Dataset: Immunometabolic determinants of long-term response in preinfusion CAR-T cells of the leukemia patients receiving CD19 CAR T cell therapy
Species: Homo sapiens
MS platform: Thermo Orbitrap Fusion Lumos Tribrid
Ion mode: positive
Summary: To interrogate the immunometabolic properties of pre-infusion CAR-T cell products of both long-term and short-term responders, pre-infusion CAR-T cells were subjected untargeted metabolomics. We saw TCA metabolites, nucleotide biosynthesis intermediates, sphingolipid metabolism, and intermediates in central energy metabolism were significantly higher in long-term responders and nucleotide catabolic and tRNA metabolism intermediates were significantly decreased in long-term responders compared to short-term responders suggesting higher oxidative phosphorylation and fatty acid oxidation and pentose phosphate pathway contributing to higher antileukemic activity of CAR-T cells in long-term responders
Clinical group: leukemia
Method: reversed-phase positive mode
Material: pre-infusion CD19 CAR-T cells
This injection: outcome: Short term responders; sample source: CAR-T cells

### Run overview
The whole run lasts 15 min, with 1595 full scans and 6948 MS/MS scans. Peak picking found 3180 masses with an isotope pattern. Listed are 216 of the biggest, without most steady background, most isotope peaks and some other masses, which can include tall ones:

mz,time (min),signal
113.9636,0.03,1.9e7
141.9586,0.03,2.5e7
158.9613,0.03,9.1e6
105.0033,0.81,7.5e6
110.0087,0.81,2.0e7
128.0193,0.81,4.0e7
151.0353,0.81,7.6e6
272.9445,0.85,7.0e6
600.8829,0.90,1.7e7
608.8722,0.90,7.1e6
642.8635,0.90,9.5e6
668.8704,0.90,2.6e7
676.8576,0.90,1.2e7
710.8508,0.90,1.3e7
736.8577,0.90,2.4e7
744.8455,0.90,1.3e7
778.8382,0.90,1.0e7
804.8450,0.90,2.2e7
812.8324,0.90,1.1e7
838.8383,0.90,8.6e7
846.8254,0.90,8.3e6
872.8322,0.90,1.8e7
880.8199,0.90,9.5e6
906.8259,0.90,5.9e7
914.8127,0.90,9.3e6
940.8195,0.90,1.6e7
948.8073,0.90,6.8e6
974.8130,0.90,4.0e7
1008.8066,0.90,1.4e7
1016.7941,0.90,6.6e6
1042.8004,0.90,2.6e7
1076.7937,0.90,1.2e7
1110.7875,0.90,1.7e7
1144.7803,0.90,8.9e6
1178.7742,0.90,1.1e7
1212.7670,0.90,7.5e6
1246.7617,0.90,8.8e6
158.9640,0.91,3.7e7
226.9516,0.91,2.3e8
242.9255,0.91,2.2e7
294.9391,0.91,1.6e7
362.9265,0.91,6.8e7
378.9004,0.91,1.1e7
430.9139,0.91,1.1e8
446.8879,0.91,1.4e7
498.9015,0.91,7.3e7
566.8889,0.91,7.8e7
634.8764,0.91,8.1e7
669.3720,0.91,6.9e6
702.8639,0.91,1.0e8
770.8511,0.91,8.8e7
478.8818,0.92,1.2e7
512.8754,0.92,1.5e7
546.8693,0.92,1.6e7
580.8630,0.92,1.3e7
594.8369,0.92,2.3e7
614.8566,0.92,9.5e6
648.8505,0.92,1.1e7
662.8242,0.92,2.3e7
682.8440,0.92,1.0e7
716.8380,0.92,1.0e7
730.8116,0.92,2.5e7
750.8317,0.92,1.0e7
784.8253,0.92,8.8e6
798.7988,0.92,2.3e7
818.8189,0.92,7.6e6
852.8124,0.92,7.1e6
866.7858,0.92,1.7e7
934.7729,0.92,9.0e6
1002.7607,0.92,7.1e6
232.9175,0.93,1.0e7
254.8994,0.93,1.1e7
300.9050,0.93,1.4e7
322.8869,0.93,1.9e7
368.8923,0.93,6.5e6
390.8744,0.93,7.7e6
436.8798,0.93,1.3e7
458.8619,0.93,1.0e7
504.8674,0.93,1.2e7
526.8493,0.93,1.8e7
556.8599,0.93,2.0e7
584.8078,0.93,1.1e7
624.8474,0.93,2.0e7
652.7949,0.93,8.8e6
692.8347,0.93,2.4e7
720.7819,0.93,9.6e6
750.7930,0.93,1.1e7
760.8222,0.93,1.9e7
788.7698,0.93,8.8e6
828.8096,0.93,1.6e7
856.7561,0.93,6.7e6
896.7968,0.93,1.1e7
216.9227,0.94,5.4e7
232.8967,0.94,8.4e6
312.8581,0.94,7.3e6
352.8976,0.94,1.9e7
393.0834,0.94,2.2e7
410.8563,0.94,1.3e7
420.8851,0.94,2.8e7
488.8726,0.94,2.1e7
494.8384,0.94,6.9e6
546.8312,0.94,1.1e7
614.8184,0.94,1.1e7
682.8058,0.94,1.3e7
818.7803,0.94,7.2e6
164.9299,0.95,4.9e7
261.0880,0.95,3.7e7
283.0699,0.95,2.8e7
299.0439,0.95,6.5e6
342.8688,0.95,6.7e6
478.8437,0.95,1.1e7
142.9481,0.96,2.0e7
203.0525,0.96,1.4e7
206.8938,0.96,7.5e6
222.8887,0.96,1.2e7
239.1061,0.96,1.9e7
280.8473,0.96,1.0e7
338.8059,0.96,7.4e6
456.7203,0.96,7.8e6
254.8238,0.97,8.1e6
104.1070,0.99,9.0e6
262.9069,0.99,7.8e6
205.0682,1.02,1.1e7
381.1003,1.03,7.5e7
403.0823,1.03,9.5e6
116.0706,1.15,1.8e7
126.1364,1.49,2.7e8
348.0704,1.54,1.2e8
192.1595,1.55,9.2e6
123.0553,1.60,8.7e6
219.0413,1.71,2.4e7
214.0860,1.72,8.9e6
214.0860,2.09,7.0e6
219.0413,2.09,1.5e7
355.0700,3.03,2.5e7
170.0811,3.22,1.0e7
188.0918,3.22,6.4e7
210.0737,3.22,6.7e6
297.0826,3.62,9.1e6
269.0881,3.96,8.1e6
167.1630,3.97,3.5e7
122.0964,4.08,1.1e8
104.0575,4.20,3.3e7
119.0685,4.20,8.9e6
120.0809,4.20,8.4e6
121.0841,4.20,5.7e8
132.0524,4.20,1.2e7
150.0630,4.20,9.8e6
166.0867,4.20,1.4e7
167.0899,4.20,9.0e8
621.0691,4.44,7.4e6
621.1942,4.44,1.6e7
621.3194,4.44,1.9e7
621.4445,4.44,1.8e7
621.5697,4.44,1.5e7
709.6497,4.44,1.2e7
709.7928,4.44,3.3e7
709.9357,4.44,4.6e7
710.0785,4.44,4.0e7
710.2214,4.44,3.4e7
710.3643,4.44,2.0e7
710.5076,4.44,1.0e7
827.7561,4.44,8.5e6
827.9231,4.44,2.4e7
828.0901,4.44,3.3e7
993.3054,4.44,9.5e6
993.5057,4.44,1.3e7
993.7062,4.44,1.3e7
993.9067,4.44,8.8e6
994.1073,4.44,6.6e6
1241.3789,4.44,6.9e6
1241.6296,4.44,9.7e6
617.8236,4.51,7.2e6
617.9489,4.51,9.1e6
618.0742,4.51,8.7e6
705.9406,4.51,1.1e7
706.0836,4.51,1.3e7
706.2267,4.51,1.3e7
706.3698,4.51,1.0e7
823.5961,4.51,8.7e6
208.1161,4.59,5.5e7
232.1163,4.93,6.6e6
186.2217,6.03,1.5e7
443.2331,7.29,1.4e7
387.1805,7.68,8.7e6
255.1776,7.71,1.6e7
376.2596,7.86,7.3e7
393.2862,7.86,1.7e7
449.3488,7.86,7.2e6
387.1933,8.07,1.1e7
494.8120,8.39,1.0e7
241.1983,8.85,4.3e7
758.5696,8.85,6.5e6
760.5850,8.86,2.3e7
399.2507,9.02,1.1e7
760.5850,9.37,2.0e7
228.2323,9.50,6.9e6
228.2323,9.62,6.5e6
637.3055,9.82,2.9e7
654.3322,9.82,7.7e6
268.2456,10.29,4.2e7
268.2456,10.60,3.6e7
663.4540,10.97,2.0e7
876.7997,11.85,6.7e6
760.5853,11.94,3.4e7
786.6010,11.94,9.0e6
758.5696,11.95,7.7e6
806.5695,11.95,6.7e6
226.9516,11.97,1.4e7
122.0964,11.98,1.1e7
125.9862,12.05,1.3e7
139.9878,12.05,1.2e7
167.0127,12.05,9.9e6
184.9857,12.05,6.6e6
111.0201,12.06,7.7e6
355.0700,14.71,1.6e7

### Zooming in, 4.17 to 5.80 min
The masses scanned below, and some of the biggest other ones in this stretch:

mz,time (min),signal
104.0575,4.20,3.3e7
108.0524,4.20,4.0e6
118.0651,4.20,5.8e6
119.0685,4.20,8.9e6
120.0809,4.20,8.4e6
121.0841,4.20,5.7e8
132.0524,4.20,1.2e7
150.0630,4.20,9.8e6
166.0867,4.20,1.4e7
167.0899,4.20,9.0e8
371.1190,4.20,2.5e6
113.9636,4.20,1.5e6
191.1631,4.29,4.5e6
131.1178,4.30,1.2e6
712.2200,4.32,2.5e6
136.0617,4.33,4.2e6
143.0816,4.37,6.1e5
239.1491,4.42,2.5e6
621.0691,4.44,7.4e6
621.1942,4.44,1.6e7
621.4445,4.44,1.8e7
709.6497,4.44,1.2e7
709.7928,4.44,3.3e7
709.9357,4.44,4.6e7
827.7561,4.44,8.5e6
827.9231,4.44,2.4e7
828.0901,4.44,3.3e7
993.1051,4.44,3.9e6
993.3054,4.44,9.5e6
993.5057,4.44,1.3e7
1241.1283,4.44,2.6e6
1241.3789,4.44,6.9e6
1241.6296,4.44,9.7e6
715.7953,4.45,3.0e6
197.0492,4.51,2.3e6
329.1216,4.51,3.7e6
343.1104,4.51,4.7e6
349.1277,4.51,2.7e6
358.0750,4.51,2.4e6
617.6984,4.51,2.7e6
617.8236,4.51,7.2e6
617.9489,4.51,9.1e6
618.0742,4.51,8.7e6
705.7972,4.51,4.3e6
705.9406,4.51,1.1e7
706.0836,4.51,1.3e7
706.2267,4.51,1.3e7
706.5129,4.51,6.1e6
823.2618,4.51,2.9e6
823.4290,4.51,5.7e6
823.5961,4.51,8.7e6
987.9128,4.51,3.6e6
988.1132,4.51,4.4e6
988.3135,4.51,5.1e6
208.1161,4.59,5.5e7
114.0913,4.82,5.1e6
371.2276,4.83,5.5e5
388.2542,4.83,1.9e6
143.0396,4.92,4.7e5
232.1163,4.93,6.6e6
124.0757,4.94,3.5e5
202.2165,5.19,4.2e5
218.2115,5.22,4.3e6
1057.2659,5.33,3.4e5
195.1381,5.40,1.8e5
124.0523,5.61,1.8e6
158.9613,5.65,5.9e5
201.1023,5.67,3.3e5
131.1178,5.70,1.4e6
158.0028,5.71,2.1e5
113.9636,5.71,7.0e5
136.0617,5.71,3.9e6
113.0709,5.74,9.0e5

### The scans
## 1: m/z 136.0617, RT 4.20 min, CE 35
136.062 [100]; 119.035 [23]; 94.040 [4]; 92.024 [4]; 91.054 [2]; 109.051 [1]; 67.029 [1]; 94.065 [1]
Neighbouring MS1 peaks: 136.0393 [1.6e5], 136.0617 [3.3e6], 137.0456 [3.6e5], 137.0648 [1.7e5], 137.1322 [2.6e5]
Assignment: C5H5N5, seen as [M+H]+. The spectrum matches Adenine, Nc1ncnc2[nH]cnc12 (MSI level 2).
Peak assignments:
- 67.029: C3H3N2+ (loss of C2H3N3)
- 92.024: C4H2N3+ (loss of CH4N2)
- 94.040: C4H4N3+ (loss of CH2N2)
- 109.051: C4H5N4+ (loss of HCN)
- 119.035: C5H3N4+ (loss of NH3)
- 136.062: precursor

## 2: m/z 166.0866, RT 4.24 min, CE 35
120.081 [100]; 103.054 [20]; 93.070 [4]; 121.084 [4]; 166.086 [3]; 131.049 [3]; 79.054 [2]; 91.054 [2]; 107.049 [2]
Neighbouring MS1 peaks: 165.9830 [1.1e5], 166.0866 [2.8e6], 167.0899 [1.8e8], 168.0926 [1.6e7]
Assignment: Neutral formula C9H11NO2 ([M+H]+); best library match Phenylalanine, SMILES NC(Cc1ccccc1)C(=O)O.
Peak assignments:
- 79.054: C6H7+ (loss of C3H5NO2)
- 91.054: C7H7+ (loss of C2H5NO2)
- 93.070: C7H9+ (loss of C2H3NO2)
- 103.054: C8H7+ (loss of CH5NO2)
- 107.049: C7H7O+ (loss of C2H5NO)
- 120.081: C8H10N+ (loss of CH2O2)
- 131.049: C9H7O+ (loss of H2O + NH3)
- 166.086: precursor

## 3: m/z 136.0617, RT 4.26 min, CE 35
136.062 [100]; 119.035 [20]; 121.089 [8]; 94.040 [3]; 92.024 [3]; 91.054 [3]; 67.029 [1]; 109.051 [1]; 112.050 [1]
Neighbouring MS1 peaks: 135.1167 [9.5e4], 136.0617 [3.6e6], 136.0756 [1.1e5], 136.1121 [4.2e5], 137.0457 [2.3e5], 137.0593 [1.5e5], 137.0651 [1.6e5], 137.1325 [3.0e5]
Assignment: Composition C5H6N5+; not identified further. (p = 1.00).
Peak assignments:
- 67.029: C3H3N2+ (loss of C2H3N3)
- 92.024: C4H2N3+ (loss of CH4N2)
- 94.040: C4H4N3+ (loss of CH2N2)
- 109.051: C4H5N4+ (loss of HCN)
- 119.035: C5H3N4+ (loss of NH3)
- 136.062: precursor

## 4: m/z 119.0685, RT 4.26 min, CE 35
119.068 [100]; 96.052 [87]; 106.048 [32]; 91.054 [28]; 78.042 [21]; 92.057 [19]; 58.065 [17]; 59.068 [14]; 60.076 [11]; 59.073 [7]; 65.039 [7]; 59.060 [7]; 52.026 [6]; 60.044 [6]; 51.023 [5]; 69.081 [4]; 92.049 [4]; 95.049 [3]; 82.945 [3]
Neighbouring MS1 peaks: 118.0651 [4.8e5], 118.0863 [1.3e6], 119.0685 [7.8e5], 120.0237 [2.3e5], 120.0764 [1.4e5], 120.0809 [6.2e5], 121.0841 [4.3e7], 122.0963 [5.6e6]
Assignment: Composition C8H8N+; not identified further. The selected precursor is its M+1 isotope peak.

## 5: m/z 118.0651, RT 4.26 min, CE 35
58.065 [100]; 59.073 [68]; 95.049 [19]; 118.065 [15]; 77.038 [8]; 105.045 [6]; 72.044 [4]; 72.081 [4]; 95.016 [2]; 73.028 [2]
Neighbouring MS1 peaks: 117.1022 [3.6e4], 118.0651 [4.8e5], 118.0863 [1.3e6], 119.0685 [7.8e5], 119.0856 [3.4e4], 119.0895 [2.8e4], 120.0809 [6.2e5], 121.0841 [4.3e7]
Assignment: Fragments with one fitting formula: 77.038 C6H5+. The spectrum may be mixed.

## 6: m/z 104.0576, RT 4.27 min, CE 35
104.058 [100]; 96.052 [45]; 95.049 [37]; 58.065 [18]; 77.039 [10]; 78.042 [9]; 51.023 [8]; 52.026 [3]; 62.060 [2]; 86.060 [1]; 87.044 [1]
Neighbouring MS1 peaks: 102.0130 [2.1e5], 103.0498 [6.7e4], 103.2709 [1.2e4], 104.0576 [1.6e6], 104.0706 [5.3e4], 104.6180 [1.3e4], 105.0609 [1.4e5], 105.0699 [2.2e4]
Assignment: Fragments with one fitting formula: 58.065 C3H8N+.

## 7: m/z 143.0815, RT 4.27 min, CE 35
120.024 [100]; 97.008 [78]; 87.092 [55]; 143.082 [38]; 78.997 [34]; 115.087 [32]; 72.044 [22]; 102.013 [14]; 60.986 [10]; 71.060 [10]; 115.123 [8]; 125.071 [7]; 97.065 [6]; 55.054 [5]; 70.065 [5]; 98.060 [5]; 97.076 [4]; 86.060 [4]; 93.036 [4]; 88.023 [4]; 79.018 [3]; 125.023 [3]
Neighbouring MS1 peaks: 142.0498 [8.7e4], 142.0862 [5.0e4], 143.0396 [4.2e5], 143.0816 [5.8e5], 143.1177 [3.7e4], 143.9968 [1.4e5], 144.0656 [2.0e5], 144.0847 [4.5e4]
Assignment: Composition C6H11N2O2+; not identified further. Much of the strong signal is not assigned to this ion. The spectrum may be mixed.

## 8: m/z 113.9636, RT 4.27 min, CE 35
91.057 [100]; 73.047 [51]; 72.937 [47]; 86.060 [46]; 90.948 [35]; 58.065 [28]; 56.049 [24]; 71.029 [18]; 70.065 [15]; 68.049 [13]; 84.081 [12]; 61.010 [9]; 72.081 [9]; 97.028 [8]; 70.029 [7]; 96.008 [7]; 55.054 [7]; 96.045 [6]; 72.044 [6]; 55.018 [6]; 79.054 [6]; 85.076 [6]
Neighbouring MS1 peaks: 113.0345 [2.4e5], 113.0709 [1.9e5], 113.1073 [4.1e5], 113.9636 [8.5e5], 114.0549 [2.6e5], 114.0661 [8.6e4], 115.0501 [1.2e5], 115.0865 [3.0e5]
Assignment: No confident match or formula.

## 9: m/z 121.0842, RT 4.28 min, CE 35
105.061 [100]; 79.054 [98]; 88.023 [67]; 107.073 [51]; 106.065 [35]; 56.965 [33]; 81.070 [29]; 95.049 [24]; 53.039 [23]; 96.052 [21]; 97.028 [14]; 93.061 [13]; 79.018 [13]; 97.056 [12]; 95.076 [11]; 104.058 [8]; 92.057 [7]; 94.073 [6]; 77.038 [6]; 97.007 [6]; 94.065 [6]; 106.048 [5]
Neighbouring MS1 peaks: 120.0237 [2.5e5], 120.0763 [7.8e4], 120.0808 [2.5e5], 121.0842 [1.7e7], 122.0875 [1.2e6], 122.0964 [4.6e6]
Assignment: Composition C8H10N+; not identified further. The selected precursor is its M+1 isotope peak.

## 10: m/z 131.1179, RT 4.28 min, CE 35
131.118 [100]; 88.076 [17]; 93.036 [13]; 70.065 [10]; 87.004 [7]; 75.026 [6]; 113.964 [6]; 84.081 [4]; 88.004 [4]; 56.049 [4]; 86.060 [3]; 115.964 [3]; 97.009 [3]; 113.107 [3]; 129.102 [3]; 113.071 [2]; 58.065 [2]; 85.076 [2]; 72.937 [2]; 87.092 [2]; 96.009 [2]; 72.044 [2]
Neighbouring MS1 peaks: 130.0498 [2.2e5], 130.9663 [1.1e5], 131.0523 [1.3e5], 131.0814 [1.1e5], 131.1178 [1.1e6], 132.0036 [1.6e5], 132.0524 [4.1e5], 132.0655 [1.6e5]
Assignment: Composition C6H15N2O+; not identified further. Possibly formed in the source.

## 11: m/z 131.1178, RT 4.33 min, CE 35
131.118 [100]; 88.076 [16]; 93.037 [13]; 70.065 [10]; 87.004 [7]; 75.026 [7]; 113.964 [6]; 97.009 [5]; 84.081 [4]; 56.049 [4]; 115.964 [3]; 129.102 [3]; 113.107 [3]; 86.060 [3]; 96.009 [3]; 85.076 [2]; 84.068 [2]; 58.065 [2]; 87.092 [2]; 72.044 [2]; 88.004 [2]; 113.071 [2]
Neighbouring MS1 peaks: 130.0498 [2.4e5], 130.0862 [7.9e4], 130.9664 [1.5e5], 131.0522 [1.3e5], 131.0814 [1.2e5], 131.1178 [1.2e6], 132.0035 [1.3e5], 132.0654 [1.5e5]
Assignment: Composition C6H15N2O+; not identified further. Possibly formed in the source. (p = 0.99).
Peak assignments:
- 56.049: C3H6N+ (loss of C3H9NO)
- 58.065: C3H8N+ (loss of C3H7NO)
- 70.065: C4H8N+ (loss of C2H7NO)
- 72.044: C3H6NO+ (loss of C3H9N)
- 84.081: C5H10N+ (loss of CH5NO)
- 85.076: C4H9N2+ (loss of C2H6O)
- 86.060: C4H8NO+ (loss of C2H7N)
- 87.092: C4H11N2+ (loss of C2H4O)
- 88.076: C4H10NO+ (loss of C2H5N)
- 113.107: C6H13N2+ (loss of H2O)
- 131.118: precursor

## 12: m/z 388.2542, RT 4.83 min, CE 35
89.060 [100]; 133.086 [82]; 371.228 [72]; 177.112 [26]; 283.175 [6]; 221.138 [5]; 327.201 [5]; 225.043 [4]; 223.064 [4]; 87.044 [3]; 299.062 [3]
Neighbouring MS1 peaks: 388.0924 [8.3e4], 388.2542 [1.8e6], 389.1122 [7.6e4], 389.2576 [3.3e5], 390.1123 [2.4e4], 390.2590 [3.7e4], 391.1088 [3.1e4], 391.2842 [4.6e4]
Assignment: Likely Octaethylene glycol, OCCOCCOCCOCCOCCOCCOCCOCCO (C16H34O9, [M+NH4]+). (p = 0.75). Class: Organooxygen compounds.
Peak assignments:
- 89.060: C4H9O2+ (*CCOCCO)
- 133.086: C6H13O3+ (*CCOCCOCCO)
- 177.112: C8H17O4+ (*CCOCCOCCOCCO)
- 283.175: C12H27O7+ (*OCCOCCOCCOCCOCCOCCO)
- 327.201: C14H31O8+ (*OCCOCCOCCOCCOCCOCCOCCO)
- 371.228: C16H35O9+ (loss of NH3)
Possible structures for C16H34O9 [M+NH4]+ (probability):
- 0.75 Octaethylene glycol, OCCOCCOCCOCCOCCOCCOCCOCCO
- 0.25 other

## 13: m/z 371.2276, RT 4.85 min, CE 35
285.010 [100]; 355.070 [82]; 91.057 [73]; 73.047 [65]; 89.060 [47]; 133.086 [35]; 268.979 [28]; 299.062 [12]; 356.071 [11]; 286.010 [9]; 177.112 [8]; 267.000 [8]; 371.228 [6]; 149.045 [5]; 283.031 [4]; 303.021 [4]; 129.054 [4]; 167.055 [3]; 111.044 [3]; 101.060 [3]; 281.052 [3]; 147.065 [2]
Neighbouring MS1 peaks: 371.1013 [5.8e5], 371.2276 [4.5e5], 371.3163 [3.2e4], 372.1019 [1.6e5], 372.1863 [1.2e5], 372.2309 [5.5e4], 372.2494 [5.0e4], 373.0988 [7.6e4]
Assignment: Elutes with scan 12, and together they fit one molecule, C16H34O9, as [M+NH4]+ there and [M+H]+ here. The ion is then C16H35O9+.

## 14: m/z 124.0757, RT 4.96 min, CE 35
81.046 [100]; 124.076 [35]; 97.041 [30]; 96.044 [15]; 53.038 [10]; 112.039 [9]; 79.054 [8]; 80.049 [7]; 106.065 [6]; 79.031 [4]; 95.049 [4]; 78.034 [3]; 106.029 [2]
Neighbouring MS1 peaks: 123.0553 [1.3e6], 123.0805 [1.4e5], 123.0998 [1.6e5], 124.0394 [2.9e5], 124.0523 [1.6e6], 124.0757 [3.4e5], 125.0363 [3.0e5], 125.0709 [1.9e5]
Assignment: Ion C7H10NO+, likely [M+H]+ of C7H9NO; structure open. The spectrum may be mixed.

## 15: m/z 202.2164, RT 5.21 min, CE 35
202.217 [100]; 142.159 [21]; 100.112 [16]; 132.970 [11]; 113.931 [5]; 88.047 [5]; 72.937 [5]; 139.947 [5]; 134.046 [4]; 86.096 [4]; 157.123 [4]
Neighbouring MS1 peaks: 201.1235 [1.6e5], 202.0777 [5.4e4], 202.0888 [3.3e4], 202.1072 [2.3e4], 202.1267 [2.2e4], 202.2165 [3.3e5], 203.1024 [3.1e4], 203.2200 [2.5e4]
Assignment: Best ion formula, uncertain: C12H28NO+. (p = 0.76).
Peak assignments:
- 86.096: C5H12N+
- 100.112: C6H14N+
- 142.159: C9H20N+ (loss of C3H8O)
- 202.217: precursor

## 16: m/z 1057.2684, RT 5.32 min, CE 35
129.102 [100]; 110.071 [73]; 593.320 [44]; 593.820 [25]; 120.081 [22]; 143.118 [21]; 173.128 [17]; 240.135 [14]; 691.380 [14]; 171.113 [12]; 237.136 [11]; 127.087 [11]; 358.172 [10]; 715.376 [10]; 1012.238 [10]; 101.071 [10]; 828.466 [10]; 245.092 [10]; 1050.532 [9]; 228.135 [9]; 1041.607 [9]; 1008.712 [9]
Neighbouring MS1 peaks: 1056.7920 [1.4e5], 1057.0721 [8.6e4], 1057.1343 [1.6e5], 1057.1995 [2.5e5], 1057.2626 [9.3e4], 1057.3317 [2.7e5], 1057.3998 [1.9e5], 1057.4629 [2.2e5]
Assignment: Fragments with one fitting formula: 173.128 C8H17N2O2+, 171.113 C8H15N2O2+, 143.118 C7H15N2O+, 129.102 C6H13N2O+, 127.087 C6H11N2O+, 120.081 C8H10N+, 110.071 C5H8N3+, 101.071 C4H9N2O+. Often a marker: 120.081 (phenylalanine immonium), 110.071 (histidine immonium); isomers are possible. The spectrum may be mixed.

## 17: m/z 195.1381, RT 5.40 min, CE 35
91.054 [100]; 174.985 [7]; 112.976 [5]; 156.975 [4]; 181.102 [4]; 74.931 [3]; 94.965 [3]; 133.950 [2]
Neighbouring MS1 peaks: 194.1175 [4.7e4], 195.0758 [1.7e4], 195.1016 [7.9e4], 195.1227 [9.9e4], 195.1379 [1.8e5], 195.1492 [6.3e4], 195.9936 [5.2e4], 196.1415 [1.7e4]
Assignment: Best ion formula, uncertain: C12H19O2+. (p = 0.85) The spectrum may be mixed.
Peak assignments:
- 91.054: C7H7+

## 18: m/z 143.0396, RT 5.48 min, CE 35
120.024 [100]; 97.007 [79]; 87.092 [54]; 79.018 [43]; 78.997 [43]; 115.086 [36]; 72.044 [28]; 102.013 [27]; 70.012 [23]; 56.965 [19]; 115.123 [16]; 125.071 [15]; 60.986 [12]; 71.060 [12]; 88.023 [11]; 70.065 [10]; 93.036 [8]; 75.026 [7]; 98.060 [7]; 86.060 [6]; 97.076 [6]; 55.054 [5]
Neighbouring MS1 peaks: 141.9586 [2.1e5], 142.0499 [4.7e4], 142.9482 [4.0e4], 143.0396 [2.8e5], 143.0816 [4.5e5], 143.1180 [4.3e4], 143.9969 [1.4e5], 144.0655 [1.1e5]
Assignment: Fragments with one fitting formula: 98.060 C5H8NO+, 72.044 C3H6NO+, 70.065 C4H8N+. The spectrum may be mixed.

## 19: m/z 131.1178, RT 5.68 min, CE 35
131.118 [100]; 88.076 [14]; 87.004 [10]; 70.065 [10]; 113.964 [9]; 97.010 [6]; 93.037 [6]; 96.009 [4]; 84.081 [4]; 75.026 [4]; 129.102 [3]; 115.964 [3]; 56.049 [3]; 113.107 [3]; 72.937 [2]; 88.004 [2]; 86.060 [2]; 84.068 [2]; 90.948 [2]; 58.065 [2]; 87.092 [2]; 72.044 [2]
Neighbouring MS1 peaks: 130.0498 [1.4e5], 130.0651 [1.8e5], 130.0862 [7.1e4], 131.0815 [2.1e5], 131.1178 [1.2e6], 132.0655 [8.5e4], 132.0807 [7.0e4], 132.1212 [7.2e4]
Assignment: Composition C6H15N2O+; not identified further. Possibly formed in the source.

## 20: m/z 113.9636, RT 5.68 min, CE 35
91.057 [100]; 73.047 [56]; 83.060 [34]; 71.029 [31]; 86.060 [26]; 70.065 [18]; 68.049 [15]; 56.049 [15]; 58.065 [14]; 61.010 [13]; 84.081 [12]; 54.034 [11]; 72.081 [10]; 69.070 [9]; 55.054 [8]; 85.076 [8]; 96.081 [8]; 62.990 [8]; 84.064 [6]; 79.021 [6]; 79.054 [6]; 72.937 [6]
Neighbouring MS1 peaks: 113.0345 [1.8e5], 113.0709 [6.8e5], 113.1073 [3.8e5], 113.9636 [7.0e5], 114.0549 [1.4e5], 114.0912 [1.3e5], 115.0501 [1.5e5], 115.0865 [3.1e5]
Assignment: Not annotated.

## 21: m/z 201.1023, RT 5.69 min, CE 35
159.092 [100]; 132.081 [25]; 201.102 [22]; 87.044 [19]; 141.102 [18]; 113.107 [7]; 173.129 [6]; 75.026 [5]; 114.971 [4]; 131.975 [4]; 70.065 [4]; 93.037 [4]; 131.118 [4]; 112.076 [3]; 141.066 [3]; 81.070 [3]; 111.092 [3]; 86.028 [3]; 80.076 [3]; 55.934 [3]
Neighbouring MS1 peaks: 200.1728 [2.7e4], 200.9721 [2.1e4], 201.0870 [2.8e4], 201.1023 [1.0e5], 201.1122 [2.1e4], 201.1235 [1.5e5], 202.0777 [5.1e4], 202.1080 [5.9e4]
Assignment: Precursor loses C2H2O to 159.092. Fragments with one fitting formula: 159.092 C10H11N2+, 132.081 C9H10N+. Often a marker: 159.092 (tryptophan immonium); isomers are possible. The spectrum may be mixed.

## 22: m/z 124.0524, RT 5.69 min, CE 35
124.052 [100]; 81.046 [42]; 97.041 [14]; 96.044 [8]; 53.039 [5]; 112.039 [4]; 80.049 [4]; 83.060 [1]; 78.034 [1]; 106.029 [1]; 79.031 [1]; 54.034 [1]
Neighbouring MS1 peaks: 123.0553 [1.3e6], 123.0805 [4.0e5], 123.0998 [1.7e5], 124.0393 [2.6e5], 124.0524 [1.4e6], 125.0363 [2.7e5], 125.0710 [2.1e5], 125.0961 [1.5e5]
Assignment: Precursor loses HCN to 97.041, HNCO to 81.046. Fragments with one fitting formula: 96.044 C5H6NO+, 80.049 C5H6N+, 53.039 C4H5+. Formula candidates: C3H11NO2P+, score 0.13.

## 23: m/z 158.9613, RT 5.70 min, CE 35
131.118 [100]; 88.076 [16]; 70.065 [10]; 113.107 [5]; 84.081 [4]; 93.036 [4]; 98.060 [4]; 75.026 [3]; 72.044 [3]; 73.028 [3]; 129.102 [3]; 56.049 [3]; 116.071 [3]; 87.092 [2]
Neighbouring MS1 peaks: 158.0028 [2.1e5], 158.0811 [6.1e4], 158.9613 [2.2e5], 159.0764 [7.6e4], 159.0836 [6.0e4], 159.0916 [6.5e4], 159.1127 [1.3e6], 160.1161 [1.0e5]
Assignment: Likely salt cluster ion. A better scan would help confirm this. (p = 0.95) The spectrum may be mixed.

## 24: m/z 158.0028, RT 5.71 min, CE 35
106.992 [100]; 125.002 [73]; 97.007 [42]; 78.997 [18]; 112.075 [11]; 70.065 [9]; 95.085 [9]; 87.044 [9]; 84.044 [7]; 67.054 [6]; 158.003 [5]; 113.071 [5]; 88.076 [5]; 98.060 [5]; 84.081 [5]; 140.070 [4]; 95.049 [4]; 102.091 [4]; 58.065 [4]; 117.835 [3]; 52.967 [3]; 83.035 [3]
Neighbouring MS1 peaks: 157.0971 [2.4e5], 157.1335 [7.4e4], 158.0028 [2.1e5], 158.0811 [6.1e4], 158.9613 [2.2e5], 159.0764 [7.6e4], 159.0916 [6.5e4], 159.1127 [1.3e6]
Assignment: No annotation.

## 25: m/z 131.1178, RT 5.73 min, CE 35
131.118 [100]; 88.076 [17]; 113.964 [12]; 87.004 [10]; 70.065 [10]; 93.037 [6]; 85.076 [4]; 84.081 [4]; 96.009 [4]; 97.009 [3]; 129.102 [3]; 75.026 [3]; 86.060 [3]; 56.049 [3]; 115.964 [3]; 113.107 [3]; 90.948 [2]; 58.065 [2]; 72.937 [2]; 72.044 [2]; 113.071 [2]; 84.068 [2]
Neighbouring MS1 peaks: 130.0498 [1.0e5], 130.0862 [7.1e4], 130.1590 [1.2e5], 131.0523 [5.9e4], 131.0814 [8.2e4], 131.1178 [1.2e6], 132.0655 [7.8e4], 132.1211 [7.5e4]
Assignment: Composition C6H15N2O+; not identified further. Possibly formed in the source. (p = 0.99).
Peak assignments:
- 56.049: C3H6N+ (loss of C3H9NO)
- 58.065: C3H8N+ (loss of C3H7NO)
- 70.065: C4H8N+ (loss of C2H7NO)
- 72.044: C3H6NO+ (loss of C3H9N)
- 84.081: C5H10N+ (loss of CH5NO)
- 85.076: C4H9N2+ (loss of C2H6O)
- 86.060: C4H8NO+ (loss of C2H7N)
- 88.076: C4H10NO+ (loss of C2H5N)
- 113.107: C6H13N2+ (loss of H2O)
- 131.118: precursor

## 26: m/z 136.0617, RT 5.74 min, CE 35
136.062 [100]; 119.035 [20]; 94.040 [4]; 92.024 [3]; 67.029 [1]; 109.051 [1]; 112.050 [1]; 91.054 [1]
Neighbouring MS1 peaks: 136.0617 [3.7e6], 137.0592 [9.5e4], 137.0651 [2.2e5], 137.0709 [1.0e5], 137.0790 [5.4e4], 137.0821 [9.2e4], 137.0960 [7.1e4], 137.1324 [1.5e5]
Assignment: [M+H]+ of Adenine (C5H5N5); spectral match. Nc1ncnc2[nH]cnc12.
Peak assignments:
- 67.029: C3H3N2+ (loss of C2H3N3)
- 92.024: C4H2N3+ (loss of CH4N2)
- 94.040: C4H4N3+ (loss of CH2N2)
- 109.051: C4H5N4+ (loss of HCN)
- 119.035: C5H3N4+ (loss of NH3)
- 136.062: precursor

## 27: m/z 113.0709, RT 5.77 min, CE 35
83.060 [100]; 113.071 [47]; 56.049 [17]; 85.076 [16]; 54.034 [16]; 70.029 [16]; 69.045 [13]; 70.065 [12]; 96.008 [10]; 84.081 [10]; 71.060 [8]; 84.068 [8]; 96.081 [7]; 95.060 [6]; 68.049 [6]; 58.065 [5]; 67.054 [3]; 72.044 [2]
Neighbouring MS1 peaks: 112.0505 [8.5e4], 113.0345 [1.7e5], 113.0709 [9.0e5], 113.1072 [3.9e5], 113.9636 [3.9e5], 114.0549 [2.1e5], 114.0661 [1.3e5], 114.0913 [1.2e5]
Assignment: Composition C5H9N2O+; not identified further. (p = 1.00).
Peak assignments:
- 54.034: C3H4N+ (loss of C2H5NO)
- 56.049: C3H6N+ (loss of C2H3NO)
- 58.065: C3H8N+ (loss of C2HNO)
- 68.049: C4H6N+ (loss of CH3NO)
- 69.045: C3H5N2+ (loss of C2H4O)
- 70.029: C3H4NO+ (loss of C2H5N)
- 70.065: C4H8N+ (loss of HNCO)
- 71.060: C3H7N2+ (loss of C2H2O)
- 83.060: C4H7N2+ (loss of CH2O)
- 85.076: C4H9N2+ (loss of CO)
- 95.060: C5H7N2+ (loss of H2O)
- 113.071: precursor

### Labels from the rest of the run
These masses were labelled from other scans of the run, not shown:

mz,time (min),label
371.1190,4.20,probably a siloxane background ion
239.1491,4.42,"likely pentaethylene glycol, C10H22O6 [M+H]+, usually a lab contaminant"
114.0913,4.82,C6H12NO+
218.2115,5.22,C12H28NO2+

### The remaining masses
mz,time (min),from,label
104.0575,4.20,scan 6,unknown
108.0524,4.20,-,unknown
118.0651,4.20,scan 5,unknown
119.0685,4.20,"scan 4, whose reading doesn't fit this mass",unknown
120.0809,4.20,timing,probably an in-source fragment of the molecule that gives 166.0867 (putatively Phenylalanine)
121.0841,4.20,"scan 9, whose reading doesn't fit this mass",unknown
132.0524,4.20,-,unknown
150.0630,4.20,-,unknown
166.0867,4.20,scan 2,"putatively Phenylalanine, C9H11NO2 [M+H]+"
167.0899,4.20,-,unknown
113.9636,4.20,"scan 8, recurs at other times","unknown (perhaps background, or a peak's tail)"
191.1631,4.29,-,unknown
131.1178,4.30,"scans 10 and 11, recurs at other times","probably C6H15N2O+ (perhaps background, or a peak's tail)"
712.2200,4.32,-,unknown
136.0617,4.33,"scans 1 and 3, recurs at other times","putatively Adenine, C5H5N5 [M+H]+ (perhaps background, or a peak's tail)"
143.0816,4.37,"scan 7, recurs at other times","probably C6H11N2O2+ (the spectrum may be mixed) (perhaps background, or a peak's tail)"
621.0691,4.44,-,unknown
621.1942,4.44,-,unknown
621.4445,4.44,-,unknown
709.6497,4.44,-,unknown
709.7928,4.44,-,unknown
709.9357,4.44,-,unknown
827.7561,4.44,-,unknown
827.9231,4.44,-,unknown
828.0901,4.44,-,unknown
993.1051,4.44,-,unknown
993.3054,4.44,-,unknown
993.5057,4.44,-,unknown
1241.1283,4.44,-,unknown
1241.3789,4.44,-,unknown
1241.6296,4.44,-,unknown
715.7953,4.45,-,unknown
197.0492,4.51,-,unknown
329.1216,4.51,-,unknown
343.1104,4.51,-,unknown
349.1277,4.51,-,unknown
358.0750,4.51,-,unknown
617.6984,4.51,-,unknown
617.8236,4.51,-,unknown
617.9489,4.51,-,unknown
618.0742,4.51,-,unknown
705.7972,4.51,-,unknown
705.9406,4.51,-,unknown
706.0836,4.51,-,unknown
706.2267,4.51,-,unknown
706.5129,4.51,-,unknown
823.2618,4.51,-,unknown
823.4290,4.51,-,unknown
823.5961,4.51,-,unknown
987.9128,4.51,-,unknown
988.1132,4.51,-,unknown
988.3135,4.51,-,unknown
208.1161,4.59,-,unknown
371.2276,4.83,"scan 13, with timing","probably [M+H]+ of the molecule that gives 388.2542 (likely Octaethylene glycol), usually a lab contaminant"
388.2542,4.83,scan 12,"likely Octaethylene glycol, C16H34O9 [M+NH4]+, usually a lab contaminant"
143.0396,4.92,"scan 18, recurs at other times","unknown (perhaps background, or a peak's tail)"
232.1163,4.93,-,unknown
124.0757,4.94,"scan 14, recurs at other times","probably C7H9NO [M+H]+ (the spectrum may be mixed) (perhaps background, or a peak's tail)"
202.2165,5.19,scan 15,tentatively C12H28NO+
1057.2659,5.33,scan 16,unknown
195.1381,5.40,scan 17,tentatively C12H19O2+ (the spectrum may be mixed)
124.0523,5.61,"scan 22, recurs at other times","unknown (perhaps background, or a peak's tail)"
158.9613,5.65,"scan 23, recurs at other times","probably a salt cluster ion (perhaps background, or a peak's tail)"
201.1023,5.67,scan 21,unknown
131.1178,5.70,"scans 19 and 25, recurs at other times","probably C6H15N2O+ (perhaps background, or a peak's tail)"
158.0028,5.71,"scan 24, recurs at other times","unknown (perhaps background, or a peak's tail)"
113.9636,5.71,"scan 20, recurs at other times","unknown (perhaps background, or a peak's tail)"
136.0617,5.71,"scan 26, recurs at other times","putatively Adenine, C5H5N5 [M+H]+ (perhaps background, or a peak's tail)"
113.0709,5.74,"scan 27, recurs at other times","C5H9N2O+ (perhaps background, or a peak's tail)"

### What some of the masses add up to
- At 4.20 min, 2 masses probably come from one molecule, putatively Phenylalanine (C9H11NO2): 166.0867 [M+H]+ and 120.0809 fragment.
- At 4.83 min, 2 masses probably come from one molecule, likely Octaethylene glycol (C16H34O9), usually a lab contaminant: 388.2542 [M+NH4]+ and 371.2276 [M+H]+.